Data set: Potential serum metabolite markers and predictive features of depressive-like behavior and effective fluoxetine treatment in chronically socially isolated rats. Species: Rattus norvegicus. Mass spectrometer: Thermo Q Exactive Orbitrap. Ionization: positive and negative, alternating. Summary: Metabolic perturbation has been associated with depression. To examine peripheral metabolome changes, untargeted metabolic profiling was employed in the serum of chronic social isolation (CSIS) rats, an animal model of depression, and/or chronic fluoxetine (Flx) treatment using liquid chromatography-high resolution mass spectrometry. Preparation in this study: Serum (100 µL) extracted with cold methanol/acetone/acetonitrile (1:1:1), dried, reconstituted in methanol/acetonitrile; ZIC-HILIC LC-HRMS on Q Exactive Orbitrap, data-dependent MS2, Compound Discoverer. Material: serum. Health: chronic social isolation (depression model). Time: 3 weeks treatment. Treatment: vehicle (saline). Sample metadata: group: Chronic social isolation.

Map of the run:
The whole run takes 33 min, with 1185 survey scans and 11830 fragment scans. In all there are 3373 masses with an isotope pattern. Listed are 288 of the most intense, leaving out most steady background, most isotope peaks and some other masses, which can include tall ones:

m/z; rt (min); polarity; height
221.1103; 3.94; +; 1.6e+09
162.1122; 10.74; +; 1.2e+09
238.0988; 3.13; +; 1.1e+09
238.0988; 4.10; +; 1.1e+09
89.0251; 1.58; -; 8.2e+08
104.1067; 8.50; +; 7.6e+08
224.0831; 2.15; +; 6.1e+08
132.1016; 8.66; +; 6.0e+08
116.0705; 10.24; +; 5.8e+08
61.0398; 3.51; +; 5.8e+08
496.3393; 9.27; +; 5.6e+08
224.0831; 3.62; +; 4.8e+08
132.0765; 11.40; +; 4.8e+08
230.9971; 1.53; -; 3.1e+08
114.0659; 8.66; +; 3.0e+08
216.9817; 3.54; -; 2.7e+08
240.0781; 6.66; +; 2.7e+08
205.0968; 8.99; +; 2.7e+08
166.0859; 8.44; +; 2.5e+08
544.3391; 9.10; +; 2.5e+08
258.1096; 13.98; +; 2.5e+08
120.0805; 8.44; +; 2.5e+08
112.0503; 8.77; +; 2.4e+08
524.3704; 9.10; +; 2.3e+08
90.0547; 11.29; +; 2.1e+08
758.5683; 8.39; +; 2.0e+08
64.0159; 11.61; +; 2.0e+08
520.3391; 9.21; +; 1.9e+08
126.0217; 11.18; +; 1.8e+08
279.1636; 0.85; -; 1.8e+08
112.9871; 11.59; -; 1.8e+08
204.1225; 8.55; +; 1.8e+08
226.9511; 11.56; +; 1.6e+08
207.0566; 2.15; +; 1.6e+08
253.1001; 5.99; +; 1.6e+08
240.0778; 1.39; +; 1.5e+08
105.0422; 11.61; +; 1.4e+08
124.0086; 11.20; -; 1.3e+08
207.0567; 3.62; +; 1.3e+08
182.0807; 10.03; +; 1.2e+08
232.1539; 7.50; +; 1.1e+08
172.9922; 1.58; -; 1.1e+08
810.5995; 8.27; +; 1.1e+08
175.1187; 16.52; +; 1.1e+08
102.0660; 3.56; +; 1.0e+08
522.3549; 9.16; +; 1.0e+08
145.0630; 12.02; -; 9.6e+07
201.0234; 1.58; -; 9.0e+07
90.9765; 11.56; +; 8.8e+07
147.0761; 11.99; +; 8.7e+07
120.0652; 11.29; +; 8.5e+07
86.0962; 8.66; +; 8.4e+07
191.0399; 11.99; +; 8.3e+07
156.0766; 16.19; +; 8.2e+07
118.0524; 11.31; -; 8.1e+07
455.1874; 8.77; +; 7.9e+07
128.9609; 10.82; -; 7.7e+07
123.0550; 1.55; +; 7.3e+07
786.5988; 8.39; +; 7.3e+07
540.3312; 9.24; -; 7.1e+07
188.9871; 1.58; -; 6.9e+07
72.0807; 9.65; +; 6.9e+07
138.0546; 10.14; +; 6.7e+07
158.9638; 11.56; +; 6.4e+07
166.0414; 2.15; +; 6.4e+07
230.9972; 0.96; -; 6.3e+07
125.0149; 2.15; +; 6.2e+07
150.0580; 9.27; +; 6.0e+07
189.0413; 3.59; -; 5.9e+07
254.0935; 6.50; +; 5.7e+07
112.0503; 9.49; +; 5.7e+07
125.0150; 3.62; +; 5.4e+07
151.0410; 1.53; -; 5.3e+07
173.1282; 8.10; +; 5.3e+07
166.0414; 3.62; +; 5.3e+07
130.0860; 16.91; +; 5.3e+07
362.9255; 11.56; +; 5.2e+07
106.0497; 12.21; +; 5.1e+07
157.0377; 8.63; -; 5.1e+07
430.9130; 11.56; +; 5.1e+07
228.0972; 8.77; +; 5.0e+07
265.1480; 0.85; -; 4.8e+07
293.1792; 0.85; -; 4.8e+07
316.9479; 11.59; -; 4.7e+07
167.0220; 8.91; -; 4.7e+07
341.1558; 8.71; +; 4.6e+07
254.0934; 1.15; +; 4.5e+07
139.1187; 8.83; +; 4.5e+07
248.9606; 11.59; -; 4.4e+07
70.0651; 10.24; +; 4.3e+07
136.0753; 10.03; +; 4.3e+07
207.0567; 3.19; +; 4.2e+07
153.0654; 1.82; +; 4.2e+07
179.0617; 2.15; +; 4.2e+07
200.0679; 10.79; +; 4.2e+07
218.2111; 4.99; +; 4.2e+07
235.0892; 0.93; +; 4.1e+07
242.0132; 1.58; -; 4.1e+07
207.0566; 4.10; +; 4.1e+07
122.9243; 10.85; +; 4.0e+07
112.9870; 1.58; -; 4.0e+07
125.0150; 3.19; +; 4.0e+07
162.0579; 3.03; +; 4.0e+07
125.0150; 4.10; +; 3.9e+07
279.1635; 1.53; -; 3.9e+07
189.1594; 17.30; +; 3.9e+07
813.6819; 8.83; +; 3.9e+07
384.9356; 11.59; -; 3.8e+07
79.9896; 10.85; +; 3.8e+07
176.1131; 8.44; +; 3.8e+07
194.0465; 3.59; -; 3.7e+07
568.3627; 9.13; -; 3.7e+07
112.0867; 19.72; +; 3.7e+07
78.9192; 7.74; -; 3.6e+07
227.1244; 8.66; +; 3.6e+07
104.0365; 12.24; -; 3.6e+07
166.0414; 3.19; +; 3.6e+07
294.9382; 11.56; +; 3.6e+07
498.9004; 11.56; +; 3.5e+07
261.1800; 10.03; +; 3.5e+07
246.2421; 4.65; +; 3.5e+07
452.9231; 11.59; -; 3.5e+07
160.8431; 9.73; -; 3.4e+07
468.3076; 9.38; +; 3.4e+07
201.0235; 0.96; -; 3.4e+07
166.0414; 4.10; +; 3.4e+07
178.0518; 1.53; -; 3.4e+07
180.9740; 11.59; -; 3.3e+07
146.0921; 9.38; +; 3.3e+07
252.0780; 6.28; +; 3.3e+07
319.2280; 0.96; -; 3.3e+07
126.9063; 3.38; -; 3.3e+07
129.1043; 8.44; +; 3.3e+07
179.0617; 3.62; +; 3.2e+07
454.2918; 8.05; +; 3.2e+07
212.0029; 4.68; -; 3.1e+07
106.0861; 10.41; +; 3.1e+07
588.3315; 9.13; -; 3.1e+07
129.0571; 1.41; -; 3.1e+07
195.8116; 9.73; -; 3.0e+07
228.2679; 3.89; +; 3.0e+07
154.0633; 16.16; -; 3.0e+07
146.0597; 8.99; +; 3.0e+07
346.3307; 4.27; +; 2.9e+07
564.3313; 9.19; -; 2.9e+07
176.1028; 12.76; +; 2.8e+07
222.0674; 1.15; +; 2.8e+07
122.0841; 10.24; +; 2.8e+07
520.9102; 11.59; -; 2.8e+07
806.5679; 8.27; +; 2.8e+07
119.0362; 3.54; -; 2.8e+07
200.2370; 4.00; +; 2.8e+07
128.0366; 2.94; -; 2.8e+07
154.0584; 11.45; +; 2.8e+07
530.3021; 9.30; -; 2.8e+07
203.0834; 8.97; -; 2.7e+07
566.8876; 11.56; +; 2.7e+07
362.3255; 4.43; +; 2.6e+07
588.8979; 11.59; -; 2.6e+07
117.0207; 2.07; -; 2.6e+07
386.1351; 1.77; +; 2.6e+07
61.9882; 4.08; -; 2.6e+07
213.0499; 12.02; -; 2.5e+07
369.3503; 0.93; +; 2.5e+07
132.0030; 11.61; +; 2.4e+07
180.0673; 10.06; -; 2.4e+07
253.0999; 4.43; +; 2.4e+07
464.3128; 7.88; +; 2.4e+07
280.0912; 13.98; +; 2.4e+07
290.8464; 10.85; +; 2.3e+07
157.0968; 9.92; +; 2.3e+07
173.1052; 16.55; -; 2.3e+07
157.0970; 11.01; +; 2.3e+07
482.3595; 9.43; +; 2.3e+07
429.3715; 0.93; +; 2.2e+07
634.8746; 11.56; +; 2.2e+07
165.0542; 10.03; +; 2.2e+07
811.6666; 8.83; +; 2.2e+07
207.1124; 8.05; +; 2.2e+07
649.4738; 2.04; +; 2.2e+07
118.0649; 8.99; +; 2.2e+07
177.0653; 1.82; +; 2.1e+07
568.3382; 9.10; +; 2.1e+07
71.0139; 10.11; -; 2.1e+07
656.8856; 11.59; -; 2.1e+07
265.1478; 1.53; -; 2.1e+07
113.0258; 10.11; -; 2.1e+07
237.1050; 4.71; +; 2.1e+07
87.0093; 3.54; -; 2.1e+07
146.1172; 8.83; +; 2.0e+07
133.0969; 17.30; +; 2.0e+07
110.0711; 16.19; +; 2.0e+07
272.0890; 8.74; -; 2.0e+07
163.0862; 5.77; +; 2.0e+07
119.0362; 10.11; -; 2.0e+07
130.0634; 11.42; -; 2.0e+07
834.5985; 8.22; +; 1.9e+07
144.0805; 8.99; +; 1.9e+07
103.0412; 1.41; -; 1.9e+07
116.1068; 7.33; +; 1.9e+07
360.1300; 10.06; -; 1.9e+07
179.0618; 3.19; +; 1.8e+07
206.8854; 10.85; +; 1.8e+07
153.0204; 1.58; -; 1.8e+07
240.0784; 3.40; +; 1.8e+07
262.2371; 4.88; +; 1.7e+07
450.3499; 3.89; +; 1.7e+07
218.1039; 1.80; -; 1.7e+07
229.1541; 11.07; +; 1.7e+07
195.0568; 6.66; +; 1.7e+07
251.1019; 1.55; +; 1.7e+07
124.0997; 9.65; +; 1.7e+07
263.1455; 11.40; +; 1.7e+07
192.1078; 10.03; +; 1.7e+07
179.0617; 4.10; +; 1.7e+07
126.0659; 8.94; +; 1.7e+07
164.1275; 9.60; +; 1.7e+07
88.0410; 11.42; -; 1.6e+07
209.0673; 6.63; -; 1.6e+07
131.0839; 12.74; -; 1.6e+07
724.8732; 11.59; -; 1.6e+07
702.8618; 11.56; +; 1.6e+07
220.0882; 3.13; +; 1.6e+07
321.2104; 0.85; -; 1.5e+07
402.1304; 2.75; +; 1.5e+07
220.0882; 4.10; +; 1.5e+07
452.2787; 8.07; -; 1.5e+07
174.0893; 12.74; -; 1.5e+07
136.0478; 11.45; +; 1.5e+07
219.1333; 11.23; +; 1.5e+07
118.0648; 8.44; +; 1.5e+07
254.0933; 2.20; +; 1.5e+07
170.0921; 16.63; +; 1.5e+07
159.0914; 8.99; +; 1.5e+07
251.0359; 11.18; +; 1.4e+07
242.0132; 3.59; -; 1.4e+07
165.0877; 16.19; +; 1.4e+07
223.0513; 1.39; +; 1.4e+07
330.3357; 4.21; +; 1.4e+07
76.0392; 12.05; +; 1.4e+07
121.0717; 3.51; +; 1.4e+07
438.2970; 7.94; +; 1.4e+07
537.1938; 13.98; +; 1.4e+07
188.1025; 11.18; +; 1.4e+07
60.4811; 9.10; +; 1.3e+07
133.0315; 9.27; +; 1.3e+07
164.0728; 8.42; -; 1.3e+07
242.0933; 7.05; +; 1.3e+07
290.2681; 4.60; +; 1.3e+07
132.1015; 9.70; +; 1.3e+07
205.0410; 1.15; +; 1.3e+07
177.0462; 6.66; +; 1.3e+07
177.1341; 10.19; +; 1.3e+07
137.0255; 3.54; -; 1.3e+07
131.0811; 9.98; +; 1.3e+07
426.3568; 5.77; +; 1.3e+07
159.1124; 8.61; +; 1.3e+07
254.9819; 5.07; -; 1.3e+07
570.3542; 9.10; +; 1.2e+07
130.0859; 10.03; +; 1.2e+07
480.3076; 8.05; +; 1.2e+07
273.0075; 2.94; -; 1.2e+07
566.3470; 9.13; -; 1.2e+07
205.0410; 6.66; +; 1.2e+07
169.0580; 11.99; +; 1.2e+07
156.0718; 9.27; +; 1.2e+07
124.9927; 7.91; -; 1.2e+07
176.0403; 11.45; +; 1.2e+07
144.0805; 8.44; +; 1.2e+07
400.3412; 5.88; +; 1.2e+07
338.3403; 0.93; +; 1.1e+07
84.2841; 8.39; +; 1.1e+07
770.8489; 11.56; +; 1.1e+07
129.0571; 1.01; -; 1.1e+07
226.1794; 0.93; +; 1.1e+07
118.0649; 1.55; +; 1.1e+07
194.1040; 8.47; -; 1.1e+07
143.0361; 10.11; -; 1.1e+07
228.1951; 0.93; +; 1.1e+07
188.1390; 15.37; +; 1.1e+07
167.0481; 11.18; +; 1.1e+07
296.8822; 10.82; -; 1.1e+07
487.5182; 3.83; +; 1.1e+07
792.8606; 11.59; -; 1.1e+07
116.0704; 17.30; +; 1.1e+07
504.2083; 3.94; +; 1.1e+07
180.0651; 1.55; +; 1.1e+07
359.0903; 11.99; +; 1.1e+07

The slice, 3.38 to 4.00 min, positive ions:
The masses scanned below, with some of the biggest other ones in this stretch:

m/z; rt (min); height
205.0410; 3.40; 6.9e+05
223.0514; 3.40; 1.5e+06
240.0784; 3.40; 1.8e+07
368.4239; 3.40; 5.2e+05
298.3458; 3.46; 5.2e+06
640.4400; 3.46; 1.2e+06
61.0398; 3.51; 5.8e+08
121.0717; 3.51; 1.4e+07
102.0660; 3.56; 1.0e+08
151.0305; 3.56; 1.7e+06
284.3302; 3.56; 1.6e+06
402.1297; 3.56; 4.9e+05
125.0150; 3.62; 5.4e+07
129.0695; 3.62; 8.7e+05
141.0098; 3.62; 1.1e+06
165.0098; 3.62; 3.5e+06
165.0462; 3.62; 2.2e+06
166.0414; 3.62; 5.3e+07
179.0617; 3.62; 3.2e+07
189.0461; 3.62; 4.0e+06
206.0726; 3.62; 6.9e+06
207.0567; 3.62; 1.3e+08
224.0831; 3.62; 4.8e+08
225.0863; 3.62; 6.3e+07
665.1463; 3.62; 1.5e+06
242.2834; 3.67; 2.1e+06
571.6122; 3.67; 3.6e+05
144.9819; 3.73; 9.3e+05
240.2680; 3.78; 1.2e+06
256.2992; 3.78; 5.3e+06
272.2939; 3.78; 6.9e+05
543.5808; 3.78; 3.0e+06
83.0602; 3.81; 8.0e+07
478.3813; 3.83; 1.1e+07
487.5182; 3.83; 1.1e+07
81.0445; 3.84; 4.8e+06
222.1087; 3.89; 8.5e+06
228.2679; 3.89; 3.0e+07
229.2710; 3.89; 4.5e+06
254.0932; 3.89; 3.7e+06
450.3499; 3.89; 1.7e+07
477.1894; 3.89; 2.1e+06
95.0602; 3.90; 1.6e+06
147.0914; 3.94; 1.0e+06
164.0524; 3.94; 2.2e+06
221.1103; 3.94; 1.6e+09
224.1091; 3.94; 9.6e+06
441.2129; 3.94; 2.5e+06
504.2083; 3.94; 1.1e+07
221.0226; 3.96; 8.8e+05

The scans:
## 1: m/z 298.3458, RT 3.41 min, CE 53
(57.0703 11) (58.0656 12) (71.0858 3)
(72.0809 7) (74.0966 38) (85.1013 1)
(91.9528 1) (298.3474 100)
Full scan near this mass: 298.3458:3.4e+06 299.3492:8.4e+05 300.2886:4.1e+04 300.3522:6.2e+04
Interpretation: Level 3: related to the [M]+ ion of cetrimonium, CCCCCCCCCCCCCCCC[N+](C)(C)C, with +CH2 (+14.0157 Da). That gives C20H44N+. Suggests one more CH2 (methylated form or homolog).
Peaks:
  57.0703 C4H9+
  58.0656 C3H8N+
  71.0858 C5H11+
  72.0809 C4H10N+
  74.0966 C4H12N+
  85.1013 C6H13+
  298.3474 precursor

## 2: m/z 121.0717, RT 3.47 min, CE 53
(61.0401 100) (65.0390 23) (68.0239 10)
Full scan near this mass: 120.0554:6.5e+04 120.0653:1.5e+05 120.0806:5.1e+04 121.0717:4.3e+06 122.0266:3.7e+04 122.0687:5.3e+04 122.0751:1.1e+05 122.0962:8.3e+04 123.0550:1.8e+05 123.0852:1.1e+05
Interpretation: Composition C2H9N4O2+; not identified further.

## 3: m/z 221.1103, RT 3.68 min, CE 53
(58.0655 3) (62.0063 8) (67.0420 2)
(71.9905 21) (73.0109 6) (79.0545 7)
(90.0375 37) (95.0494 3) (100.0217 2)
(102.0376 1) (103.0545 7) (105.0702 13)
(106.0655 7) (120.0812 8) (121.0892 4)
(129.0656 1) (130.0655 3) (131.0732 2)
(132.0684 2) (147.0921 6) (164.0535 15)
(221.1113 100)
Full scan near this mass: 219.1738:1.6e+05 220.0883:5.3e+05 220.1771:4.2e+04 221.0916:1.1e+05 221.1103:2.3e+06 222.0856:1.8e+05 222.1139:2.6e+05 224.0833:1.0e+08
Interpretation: Level 2: Xylazine | C12H16N2S | [M+H]+ | Cc1cccc(C)c1NC1=NCCCS1. Compound class: Benzenoids > Benzene and substituted derivatives.
Peaks:
  58.0655 C3H8N+
  62.0063 CH4NS+
  71.9905 C2H2NS+
  73.0109 C3H5S+
  90.0375 C3H8NS+
  100.0217 C4H6NS+
  103.0545 C8H7+
  105.0702 C8H9+
  106.0655 C7H8N+
  120.0812 C8H10N+
  121.0892 C8H11N+•
  130.0655 C9H8N+ loss of C3H9NS
  147.0921 C9H11N2+ loss of C3H6S
  164.0535 C9H10NS+ loss of C3H7N
  221.1113 precursor

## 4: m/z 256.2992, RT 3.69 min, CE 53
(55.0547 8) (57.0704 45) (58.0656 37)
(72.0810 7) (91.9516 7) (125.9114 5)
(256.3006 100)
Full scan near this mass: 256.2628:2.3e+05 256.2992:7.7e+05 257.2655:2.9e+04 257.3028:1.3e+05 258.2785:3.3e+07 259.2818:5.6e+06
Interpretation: Composition C17H38N+; not identified further. Likely class: Organonitrogen compounds.
Possible structures (probability):
  Trimethyltetradecylammonium, CCCCCCCCCCCCCC[N+](C)(C)C as [M]+ 14%
  N,N,13-trimethyltetradecan-1-amine, CC(C)CCCCCCCCCCCCN(C)C as [M+H]+ 8%
  2-Ethyl-N-(2-ethylhexyl)-N-methyl-1-hexanamine, CCCCC(CC)CN(C)CC(CC)CCCC as [M+H]+ 6%
  N,N-dimethylpentadecan-1-amine, CCCCCCCCCCCCCCCN(C)C as [M+H]+ 4%
  something else 68%
Peaks:
  55.0547 C4H7+
  57.0704 C4H9+
  58.0656 C3H8N+
  72.0810 C4H10N+
  256.3006 precursor

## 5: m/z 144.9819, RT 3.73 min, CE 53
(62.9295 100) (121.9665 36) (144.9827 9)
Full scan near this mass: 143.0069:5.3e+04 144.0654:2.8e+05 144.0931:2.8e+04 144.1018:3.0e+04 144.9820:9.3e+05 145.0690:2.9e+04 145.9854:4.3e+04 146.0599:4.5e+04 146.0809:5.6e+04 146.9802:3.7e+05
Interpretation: Likely inorganic or metal-containing ion.

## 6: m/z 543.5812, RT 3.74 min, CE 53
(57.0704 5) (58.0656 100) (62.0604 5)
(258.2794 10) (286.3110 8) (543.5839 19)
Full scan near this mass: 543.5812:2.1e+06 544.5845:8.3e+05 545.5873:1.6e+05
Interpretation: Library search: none. No confident formula.

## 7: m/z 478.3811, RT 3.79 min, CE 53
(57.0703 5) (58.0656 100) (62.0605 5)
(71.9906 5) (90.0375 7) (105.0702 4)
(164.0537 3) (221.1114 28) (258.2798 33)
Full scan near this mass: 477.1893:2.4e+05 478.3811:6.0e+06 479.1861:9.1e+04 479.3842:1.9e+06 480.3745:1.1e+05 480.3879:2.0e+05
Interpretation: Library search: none. Ranked ion formulas (unconfirmed): C28H52N3OS+ 0.16.

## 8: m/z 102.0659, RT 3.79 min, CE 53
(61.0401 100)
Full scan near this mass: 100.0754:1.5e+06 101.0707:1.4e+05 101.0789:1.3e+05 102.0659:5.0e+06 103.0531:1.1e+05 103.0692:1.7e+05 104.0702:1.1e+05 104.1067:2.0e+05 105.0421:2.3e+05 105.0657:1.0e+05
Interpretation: Composition C3H8N3O+; not identified further. A better scan would help confirm this.

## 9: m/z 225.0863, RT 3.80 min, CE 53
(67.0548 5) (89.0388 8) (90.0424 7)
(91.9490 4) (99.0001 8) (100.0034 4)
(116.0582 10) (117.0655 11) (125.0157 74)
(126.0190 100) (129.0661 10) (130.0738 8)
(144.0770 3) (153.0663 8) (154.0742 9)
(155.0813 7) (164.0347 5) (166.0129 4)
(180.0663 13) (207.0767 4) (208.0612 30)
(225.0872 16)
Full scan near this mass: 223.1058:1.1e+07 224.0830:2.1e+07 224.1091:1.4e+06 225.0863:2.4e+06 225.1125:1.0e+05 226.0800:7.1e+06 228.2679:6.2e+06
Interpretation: Composition C12H15ClNO+; not identified further. What was isolated is the M+1 isotope of that ion.

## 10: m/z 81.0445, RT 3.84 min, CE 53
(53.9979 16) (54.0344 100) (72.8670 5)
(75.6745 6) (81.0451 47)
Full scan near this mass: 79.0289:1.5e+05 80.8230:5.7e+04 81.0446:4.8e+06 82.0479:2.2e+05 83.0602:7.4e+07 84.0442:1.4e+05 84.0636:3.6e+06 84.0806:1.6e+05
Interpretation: C4H5N2+; most likely C4H4N2 as [M+H]+. No structure assigned.
Possible structures for C4H4N2 [M+H]+ (probability):
  Pyrimidine, c1cncnc1 29%
  Pyridazine, c1ccnnc1 7%
  Pyrazine, c1cnccn1 7%
  something else 57%
Peaks:
  54.0344 C3H4N+ loss of HCN
  81.0451 precursor

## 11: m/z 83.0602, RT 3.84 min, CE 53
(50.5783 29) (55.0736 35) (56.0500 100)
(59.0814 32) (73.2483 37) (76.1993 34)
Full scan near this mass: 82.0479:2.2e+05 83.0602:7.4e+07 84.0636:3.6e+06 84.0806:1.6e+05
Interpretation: C4H7N2+; most likely C4H6N2 as [M+H]+. No structure assigned. Some main peaks are unassigned, so the spectrum may be mixed.

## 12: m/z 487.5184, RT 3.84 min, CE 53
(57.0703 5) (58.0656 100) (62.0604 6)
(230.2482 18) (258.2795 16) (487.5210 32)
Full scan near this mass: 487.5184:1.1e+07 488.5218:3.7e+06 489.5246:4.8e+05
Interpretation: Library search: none. No confident formula.

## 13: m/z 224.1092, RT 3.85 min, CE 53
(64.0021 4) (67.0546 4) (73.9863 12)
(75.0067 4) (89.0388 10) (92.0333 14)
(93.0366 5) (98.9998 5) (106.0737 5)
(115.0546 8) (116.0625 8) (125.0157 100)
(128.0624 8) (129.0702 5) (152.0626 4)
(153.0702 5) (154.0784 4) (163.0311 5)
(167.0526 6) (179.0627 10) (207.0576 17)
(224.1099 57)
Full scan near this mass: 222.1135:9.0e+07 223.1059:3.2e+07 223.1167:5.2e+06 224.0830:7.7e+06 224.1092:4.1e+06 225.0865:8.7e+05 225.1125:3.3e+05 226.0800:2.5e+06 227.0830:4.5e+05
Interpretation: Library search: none. No confident formula. The spectrum may be mixed.

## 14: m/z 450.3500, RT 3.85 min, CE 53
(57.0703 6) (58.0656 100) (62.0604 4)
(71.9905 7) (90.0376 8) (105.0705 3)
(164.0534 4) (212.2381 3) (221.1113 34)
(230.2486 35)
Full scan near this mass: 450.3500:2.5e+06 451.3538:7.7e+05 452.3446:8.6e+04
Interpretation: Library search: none. Ranked ion formulas (unconfirmed): C26H48N3OS+ 0.55. The first would be C26H47N3OS as [M+H]+. If C26H48N3OS+: peaks explained: 230.2486 C14H32NO+, 221.1113 C12H17N2S+, 164.0534 C9H10NS+, 90.0376 C3H8NS+, 71.9905 C2H2NS+, 62.0604 C2H8NO+, 58.0656 C3H8N+, 57.0703 C4H9+.

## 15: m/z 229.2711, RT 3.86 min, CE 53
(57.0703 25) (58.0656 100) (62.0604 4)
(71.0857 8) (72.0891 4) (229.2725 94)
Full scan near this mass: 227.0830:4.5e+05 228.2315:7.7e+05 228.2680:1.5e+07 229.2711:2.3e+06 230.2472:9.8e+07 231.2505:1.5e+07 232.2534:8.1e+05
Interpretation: Composition C15H34N+; not identified further. Likely class: Organonitrogen compounds. What was isolated is the M+1 isotope of that ion.

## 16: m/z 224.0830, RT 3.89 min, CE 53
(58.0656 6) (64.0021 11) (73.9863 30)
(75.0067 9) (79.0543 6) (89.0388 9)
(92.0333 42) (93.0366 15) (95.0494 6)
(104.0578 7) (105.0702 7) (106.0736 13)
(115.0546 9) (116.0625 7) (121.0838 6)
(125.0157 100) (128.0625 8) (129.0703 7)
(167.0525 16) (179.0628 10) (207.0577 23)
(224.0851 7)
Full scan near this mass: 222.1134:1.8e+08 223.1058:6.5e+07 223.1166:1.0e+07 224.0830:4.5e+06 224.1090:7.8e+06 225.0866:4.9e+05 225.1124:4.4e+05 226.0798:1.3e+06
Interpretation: Tentative composition C12H15ClNO+. The spectrum may be mixed.

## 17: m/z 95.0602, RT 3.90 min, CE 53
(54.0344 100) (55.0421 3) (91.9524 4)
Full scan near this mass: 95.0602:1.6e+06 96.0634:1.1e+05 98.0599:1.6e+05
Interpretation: Composition C5H7N2+; not identified further.
Peaks:
  54.0344 C3H4N+ loss of C2H3N

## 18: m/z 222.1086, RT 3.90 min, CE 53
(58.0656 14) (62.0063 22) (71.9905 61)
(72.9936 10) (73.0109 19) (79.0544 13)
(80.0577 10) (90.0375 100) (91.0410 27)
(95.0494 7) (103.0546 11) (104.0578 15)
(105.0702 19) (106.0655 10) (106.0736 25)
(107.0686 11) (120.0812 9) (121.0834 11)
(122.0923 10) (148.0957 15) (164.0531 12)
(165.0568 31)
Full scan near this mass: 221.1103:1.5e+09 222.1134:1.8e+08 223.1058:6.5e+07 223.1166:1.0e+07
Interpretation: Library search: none. No confident formula. The spectrum may be mixed.

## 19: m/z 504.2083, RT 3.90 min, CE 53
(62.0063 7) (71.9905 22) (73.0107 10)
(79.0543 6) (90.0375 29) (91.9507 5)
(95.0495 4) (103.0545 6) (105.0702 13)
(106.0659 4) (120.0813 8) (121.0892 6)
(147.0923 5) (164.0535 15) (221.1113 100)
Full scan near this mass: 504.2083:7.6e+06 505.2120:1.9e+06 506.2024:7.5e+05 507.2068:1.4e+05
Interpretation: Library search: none. No confident formula.

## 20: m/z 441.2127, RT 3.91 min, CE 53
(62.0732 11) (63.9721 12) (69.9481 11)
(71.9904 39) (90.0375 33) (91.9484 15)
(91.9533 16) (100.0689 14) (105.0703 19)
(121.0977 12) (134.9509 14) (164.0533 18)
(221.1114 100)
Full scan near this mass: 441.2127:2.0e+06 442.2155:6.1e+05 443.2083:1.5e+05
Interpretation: This mass peaks at the same time as that of scan 3, and together they fit one molecule, C12H16N2S, as [M+H]+ there and [2M+H]+ here. The ion is then C24H33N4S2+.
Peaks:
  71.9904 C2H2NS+
  90.0375 C3H8NS+
  105.0703 C8H9+
  164.0533 C9H10NS+
  221.1114 C12H17N2S+

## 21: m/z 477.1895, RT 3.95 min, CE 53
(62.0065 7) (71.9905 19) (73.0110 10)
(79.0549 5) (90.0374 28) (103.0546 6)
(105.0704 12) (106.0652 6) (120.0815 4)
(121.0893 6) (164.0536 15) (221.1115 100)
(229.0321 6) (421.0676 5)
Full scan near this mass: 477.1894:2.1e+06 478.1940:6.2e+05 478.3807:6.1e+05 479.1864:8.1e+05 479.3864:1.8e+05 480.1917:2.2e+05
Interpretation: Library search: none. Ranked ion formulas (unconfirmed): C20H33N2O9S+ 0.66. If C20H33N2O9S+: assigned product ions: 229.0321 C13H9O2S+, 221.1115 C12H17N2S+, 164.0536 C9H10NS+, 120.0815 C8H10N+, 106.0652 C7H8N+, 105.0704 C8H9+, 103.0546 C8H7+, 90.0374 C3H8NS+, 79.0549 C6H7+, 73.0110 C3H5S+, 71.9905 C2H2NS+, 62.0065 CH4NS+.

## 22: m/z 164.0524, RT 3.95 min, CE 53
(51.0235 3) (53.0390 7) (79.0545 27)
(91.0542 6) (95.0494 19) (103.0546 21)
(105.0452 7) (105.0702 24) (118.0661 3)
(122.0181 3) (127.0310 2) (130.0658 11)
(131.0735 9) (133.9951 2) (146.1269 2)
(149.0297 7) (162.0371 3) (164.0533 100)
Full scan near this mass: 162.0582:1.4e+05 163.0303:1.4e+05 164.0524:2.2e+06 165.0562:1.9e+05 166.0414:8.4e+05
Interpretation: Composition C9H10NS+; not identified further.
Peaks:
  51.0235 C4H3+
  53.0390 C4H5+
  79.0545 C6H7+ loss of C3H3NS
  91.0542 C7H7+ loss of C2H3NS
  103.0546 C8H7+ loss of CH3NS
  105.0702 C8H9+ loss of CHNS
  118.0661 C8H8N+ loss of CH2S
  130.0658 C9H8N+ loss of H2S
  131.0735 C9H9N+•
  149.0297 C8H7NS+•
  164.0533 precursor

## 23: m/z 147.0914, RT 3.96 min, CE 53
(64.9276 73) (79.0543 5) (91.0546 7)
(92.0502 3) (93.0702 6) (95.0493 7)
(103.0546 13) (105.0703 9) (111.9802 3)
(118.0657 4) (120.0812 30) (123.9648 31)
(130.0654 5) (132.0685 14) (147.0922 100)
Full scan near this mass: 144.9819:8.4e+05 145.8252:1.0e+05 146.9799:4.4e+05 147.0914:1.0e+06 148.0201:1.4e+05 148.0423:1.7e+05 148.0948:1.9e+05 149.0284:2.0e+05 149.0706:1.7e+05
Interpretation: This mass peaks at the same time as that of scan 3, which has this ion among its fragments, so it may be a piece broken off in the ion source. From this scan alone: Tentative composition C9H11N2+.

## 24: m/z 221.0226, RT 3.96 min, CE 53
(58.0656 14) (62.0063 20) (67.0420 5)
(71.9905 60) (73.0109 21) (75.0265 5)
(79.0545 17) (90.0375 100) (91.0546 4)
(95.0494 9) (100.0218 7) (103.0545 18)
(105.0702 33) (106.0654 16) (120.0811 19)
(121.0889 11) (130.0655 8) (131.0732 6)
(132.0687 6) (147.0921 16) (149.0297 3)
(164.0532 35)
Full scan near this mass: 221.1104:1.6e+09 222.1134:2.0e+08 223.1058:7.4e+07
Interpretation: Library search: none. No confident formula. The spectrum may be mixed.

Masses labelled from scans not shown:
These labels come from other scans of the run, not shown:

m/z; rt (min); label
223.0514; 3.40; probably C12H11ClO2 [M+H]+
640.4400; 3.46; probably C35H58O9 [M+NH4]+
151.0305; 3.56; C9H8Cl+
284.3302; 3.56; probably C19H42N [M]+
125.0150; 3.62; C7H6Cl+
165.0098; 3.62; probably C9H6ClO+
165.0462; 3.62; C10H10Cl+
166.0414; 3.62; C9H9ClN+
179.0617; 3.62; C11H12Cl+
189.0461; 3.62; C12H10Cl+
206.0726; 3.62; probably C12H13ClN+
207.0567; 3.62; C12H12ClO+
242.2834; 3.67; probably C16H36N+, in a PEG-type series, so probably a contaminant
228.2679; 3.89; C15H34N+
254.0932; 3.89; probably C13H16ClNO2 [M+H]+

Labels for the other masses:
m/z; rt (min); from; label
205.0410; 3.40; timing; probably [M+H-H2O]+ of the molecule that gives 223.0514 (C12H11ClO2)
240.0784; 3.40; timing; probably [M+NH4]+ of the molecule that gives 223.0514 (C12H11ClO2)
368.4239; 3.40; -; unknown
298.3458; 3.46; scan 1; C20H44N+
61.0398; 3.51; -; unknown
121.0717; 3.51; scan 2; C2H9N4O2+
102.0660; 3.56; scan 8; probably C3H8N3O+
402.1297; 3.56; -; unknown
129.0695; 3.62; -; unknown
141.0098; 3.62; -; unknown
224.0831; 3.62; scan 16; tentatively C12H15ClNO+ (the spectrum may be mixed)
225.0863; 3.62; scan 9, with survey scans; probably an isotope peak of 224.0831
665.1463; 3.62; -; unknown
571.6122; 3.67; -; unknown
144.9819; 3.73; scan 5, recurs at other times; probably an inorganic or metal-containing ion (perhaps background, or a peak's tail)
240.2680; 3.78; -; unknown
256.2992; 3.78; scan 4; C17H38N+
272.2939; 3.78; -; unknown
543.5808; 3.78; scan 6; unknown
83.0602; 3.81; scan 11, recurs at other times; probably C4H6N2 [M+H]+ (the spectrum may be mixed) (perhaps background, or a peak's tail)
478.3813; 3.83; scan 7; unknown
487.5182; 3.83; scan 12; unknown
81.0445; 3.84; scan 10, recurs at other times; probably C4H4N2 [M+H]+ (perhaps background, or a peak's tail)
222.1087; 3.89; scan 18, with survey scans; probably an isotope peak of 221.1103
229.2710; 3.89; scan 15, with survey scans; probably an isotope peak of 228.2679
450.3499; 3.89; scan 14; unknown
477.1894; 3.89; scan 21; unknown
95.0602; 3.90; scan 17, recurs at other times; C5H7N2+ (perhaps background, or a peak's tail)
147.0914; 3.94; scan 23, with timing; C9H11N2+, probably an in-source fragment of the molecule that gives 221.1103 (putatively Xylazine)
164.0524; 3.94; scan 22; C9H10NS+
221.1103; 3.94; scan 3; putatively Xylazine, C12H16N2S [M+H]+
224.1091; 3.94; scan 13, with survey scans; probably an isotope peak of 221.1103
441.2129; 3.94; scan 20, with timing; probably [2M+H]+ of the molecule that gives 221.1103 (putatively Xylazine)
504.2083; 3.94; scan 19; unknown
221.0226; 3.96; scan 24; unknown

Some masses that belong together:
- At 3.40 min, 3 masses probably come from one molecule, C12H11ClO2: 223.0514 [M+H]+, 240.0784 [M+NH4]+ and 205.0410 [M+H-H2O]+.
- At 3.94 min, 3 masses probably come from one molecule, putatively Xylazine (C12H16N2S): 221.1103 [M+H]+, 441.2129 [2M+H]+ and 147.0914 fragment.